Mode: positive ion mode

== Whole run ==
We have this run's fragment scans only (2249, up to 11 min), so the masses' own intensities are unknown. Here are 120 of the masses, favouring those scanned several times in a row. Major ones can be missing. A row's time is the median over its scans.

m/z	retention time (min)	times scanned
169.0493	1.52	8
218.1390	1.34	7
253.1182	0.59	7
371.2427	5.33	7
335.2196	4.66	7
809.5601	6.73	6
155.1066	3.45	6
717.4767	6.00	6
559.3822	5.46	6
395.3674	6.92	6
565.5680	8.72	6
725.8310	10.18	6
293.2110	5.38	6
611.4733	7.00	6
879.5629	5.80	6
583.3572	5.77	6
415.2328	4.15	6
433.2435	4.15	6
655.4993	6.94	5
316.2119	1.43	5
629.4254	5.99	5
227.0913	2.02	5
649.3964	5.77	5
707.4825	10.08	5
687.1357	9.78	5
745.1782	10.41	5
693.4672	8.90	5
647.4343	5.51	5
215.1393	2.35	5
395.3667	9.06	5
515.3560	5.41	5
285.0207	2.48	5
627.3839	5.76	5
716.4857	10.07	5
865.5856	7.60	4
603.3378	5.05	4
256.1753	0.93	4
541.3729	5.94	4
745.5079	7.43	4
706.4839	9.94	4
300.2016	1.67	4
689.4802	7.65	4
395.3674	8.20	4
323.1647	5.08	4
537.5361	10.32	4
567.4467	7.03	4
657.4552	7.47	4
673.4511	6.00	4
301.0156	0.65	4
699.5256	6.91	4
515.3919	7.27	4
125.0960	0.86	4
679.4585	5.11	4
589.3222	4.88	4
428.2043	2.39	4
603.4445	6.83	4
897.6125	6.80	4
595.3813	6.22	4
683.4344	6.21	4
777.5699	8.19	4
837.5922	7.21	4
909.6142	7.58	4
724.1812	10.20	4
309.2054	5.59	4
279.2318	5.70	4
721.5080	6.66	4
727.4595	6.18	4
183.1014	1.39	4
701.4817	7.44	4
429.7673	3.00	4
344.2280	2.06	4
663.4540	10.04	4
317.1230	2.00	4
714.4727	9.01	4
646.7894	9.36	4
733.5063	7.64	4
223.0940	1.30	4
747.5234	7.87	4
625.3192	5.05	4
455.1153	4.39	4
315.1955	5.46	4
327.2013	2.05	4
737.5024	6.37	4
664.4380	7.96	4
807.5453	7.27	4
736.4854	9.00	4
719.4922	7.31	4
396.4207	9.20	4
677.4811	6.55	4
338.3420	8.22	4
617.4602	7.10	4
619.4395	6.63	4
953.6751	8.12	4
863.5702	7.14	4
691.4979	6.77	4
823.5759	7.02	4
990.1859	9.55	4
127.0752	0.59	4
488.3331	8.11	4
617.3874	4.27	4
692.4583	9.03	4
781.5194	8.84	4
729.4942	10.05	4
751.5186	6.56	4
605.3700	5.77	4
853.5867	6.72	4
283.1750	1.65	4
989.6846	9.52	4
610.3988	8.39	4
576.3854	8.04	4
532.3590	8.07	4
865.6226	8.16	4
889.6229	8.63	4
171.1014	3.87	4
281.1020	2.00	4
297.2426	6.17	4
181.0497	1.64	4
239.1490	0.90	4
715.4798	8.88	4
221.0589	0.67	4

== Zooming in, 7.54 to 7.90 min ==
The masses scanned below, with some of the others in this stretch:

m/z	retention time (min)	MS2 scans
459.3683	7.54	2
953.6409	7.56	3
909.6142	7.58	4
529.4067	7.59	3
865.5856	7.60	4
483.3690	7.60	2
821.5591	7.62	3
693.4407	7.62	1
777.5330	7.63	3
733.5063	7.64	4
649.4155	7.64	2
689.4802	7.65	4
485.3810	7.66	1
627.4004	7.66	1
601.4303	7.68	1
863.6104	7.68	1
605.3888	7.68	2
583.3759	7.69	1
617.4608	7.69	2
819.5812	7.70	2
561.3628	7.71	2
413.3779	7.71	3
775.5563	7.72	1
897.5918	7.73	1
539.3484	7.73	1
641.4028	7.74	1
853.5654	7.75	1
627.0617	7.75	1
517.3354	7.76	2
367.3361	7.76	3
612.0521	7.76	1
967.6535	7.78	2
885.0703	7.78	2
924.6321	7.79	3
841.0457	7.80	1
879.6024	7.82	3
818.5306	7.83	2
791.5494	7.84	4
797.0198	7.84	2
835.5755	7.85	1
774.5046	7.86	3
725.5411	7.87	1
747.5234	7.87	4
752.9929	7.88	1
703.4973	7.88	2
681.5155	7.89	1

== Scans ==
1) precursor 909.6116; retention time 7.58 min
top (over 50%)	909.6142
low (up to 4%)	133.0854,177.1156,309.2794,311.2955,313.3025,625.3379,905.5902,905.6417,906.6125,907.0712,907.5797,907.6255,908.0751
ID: No formula scored well. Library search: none.

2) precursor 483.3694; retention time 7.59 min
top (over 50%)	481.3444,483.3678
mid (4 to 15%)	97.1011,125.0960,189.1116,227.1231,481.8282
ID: Tentative composition C28H51O6+. This scan alone may not settle the call. Some main peaks are unassigned, so the spectrum may be mixed.

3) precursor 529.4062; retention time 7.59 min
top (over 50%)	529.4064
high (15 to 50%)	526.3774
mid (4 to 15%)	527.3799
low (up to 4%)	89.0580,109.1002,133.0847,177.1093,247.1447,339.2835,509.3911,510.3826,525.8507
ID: Tentative composition C28H58NaO7+. Another ion of the same compound would help confirm this.

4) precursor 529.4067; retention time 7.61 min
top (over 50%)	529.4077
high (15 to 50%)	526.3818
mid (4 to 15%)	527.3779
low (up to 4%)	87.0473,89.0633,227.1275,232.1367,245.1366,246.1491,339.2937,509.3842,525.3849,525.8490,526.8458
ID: Tentative composition C28H58NaO7+. Another ion of the same compound would help confirm this.

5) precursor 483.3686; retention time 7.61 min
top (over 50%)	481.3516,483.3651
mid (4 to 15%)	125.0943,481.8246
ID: Tentative composition C28H51O6+. This scan alone may not settle the call.

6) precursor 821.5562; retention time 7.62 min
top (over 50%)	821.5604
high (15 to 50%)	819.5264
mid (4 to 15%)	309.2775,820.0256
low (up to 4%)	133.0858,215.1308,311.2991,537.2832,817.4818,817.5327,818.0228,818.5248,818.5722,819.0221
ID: No formula scored well. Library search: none.

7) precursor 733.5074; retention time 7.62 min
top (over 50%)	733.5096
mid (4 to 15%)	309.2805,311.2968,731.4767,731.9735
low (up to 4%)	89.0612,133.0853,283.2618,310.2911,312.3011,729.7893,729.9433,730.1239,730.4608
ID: No formula scored well. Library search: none.

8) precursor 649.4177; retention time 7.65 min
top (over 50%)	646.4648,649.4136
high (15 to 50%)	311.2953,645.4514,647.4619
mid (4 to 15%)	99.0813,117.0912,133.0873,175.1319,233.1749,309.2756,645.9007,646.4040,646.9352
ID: Small ions: 117.0912 C6H13O2+. No formula scored well. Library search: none.

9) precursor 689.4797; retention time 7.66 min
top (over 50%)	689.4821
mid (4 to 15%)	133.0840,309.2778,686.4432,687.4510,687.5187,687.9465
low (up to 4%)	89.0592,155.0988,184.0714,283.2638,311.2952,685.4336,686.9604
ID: Small ions: 89.0592 C4H9O2+. Often a marker: 89.0592 (polyethylene glycol unit); isomers are possible. No formula scored well. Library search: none.

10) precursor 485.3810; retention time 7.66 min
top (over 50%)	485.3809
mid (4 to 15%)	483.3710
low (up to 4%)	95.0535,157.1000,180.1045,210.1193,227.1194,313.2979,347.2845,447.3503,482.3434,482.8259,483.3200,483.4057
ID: Tentative composition C26H54NaO6+. This scan alone may not settle the call.

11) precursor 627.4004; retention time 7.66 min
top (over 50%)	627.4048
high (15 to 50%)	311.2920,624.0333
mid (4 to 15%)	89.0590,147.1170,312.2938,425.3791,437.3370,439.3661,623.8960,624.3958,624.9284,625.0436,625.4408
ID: Small ions: 147.1170 C11H15+. No formula scored well. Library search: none.

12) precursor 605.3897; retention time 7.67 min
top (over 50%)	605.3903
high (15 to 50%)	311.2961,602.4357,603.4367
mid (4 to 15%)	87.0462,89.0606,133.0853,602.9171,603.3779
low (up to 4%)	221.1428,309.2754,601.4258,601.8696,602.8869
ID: No formula scored well. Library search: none.

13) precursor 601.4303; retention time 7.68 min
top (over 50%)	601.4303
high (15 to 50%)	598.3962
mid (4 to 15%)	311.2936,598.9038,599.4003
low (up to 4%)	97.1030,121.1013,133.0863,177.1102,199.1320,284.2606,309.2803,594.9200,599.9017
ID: Small ions: 121.1013 C9H13+. No formula scored well. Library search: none.

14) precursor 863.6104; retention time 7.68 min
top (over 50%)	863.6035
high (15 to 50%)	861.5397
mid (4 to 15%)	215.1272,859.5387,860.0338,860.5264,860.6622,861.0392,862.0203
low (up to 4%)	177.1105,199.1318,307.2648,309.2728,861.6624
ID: No formula scored well. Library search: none.

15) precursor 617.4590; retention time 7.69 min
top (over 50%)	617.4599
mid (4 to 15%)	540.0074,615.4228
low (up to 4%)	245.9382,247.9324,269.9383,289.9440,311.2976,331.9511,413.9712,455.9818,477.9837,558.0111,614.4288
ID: Tentative composition C32H66NaO9+. Another ion of the same compound would help confirm this.

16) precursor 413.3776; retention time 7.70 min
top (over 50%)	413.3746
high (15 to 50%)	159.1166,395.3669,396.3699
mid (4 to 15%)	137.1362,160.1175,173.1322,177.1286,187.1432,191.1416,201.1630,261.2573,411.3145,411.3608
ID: Precursor loses H2O to 395.3669. Small ions: 173.1322 C13H17+, 159.1166 C12H15+. No formula scored well. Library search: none.

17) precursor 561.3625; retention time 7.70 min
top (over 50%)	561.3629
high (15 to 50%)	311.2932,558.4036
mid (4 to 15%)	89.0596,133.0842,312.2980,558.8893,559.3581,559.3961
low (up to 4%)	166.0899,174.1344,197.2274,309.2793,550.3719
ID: Small ions: 174.1344 C6H16N5O+, 89.0596 C4H9O2+. Often a marker: 89.0596 (polyethylene glycol unit); isomers are possible. No formula scored well. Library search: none.

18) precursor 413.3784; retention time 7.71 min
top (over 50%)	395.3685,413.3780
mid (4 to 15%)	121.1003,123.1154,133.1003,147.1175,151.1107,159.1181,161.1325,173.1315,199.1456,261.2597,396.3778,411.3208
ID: The ion is C29H49O+. This scan alone may not settle the call.

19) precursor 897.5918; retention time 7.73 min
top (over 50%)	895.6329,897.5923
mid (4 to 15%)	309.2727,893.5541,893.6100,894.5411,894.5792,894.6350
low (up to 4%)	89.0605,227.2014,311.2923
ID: Tentative composition C44H90KO15+. Another ion of the same compound would help confirm this.

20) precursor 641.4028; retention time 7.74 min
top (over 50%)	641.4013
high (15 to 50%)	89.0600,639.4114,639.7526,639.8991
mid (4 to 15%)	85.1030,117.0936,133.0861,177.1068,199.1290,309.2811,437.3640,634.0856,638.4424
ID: Tentative composition C36H58NaO8+.

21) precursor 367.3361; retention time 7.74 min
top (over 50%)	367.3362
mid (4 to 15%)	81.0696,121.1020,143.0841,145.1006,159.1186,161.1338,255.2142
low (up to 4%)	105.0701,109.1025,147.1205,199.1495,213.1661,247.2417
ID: Tentative composition C27H43+.

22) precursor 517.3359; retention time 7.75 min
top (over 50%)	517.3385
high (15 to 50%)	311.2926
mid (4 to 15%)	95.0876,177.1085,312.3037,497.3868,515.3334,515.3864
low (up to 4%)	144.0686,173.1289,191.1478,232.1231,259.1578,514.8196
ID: Tentative composition C27H49O9+. This scan alone may not settle the call.

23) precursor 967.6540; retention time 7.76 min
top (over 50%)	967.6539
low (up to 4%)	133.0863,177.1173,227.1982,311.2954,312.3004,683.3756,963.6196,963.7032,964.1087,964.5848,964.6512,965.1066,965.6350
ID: Tentative composition C48H96NaO17+. Another ion of the same compound would help confirm this.

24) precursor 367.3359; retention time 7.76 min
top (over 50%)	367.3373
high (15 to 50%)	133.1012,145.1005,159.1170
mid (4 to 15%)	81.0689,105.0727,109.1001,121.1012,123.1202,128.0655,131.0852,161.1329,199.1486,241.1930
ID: The ion is C27H43+.

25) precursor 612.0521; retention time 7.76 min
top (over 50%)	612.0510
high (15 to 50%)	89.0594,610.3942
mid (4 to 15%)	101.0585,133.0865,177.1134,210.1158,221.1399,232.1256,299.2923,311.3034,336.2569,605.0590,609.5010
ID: Small ions: 89.0594 C4H9O2+. Often a marker: 89.0594 (polyethylene glycol unit); isomers are possible. No formula scored well. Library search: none.

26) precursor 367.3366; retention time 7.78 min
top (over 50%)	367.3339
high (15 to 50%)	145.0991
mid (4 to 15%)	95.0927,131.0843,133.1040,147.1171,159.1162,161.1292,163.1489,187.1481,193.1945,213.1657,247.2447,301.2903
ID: Tentative composition C27H43+. This scan alone may not settle the call.

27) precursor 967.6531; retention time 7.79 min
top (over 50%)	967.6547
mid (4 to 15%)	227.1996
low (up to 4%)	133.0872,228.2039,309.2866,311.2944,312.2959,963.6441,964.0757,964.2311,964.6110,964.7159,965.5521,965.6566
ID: Tentative composition C48H96NaO17+. Another ion of the same compound would help confirm this.

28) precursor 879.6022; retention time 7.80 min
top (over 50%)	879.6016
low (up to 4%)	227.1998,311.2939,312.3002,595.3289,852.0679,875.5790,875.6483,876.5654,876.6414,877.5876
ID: Tentative composition C44H88NaO15+. Another ion of the same compound would help confirm this.

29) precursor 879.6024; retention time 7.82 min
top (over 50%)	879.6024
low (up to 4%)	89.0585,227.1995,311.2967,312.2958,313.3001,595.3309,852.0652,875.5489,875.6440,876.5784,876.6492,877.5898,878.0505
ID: Tentative composition C44H88NaO15+. Another ion of the same compound would help confirm this.

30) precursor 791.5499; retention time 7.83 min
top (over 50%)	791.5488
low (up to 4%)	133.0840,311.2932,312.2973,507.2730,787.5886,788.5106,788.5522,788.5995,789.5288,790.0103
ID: Tentative composition C40H80NaO13+. Another ion of the same compound would help confirm this.

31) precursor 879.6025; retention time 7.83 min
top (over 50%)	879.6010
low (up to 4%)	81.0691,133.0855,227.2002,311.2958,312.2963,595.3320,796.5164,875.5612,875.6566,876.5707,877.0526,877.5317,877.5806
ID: Tentative composition C44H88NaO15+. Another ion of the same compound would help confirm this.

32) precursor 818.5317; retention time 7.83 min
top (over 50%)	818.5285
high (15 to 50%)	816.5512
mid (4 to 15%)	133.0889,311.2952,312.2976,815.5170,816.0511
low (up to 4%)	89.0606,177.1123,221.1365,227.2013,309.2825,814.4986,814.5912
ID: Tentative composition C46H77NO9P+. This scan alone may not settle the call.

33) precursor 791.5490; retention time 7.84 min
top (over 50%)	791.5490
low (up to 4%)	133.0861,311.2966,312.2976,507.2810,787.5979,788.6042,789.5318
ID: The ion is C40H80NaO13+. Another ion of the same compound would help confirm this.

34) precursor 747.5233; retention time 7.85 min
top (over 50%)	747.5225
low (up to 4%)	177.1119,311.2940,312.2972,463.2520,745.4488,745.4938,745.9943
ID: Tentative composition C38H76NaO12+. This scan alone may not settle the call.
Possible structures for C38H76O12 [M+Na]+ (probability):
  CCCCCCCCCCCCCCCCCC(=O)OCCOCCOCCOCCOCCOCCOCCOCCOCCOCCO 0.27
  something else 0.73
Peak formulas, by exact mass:
  747.5225: C38H76NaO12+ precursor
  463.2520: C20H40NaO10+
  311.2940: C20H39O2+

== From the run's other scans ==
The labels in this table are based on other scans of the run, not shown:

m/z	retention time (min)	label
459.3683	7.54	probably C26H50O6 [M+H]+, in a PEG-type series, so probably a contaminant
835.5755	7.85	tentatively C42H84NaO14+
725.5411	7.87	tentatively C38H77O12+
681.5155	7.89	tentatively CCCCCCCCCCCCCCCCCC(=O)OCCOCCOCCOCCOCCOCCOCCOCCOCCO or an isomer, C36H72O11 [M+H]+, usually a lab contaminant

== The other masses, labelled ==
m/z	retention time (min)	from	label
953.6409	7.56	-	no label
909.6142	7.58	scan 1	no label
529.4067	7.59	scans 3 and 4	tentatively C28H58NaO7+
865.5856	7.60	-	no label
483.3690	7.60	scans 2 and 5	tentatively C28H51O6+ (the spectrum may be mixed)
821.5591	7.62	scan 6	no label
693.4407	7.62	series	likely a PEG-type polymer or detergent, in a series 44.026 Da apart in neutral mass
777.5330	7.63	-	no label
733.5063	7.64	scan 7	no label
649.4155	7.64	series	likely a PEG-type polymer or detergent, in a series 44.026 Da apart in neutral mass
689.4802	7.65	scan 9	no label
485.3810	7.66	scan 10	tentatively C26H54NaO6+
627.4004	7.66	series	likely a PEG-type polymer or detergent, in a series 44.026 Da apart in neutral mass
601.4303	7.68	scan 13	no label
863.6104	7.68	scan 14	no label
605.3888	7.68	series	likely a PEG-type polymer or detergent, in a series 44.026 Da apart in neutral mass
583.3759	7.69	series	likely a PEG-type polymer or detergent, in a series 44.026 Da apart in neutral mass
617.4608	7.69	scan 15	tentatively C32H66NaO9+
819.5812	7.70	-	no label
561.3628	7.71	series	likely a PEG-type polymer or detergent, in a series 44.026 Da apart in neutral mass
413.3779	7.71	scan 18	probably C29H49O+
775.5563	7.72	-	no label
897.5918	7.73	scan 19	tentatively C44H90KO15+
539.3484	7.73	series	likely a PEG-type polymer or detergent, in a series 44.026 Da apart in neutral mass
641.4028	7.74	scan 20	tentatively C36H58NaO8+
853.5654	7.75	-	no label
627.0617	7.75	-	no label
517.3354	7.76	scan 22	tentatively C27H49O9+, in a PEG-type series, so probably a contaminant
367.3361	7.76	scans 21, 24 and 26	tentatively C27H43+
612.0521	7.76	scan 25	no label
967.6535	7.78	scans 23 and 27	tentatively C48H96NaO17+
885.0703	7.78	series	likely a PEG-type polymer or detergent, in a series 44.026 Da apart in neutral mass
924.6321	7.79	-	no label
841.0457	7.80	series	likely a PEG-type polymer or detergent, in a series 44.026 Da apart in neutral mass
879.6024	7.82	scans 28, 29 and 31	tentatively C44H88NaO15+
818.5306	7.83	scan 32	tentatively C46H77NO9P+, in a PEG-type series, so probably a contaminant
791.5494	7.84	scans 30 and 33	tentatively C40H80NaO13+
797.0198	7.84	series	likely a PEG-type polymer or detergent, in a series 44.026 Da apart in neutral mass
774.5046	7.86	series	likely a PEG-type polymer or detergent, in a series 44.026 Da apart in neutral mass
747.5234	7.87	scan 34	tentatively C38H76NaO12+
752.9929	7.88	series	likely a PEG-type polymer or detergent, in a series 44.026 Da apart in neutral mass
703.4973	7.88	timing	probably [M+Na]+ of the molecule that gives 681.5155 (C36H72O11), usually a lab contaminant

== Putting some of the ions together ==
- At 7.89 min, 2 masses probably come from one molecule, tentatively CCCCCCCCCCCCCCCCCC(=O)OCCOCCOCCOCCOCCOCCOCCOCCOCCO or an isomer (C36H72O11), usually a lab contaminant: 681.5155 [M+H]+ and 703.4973 [M+Na]+.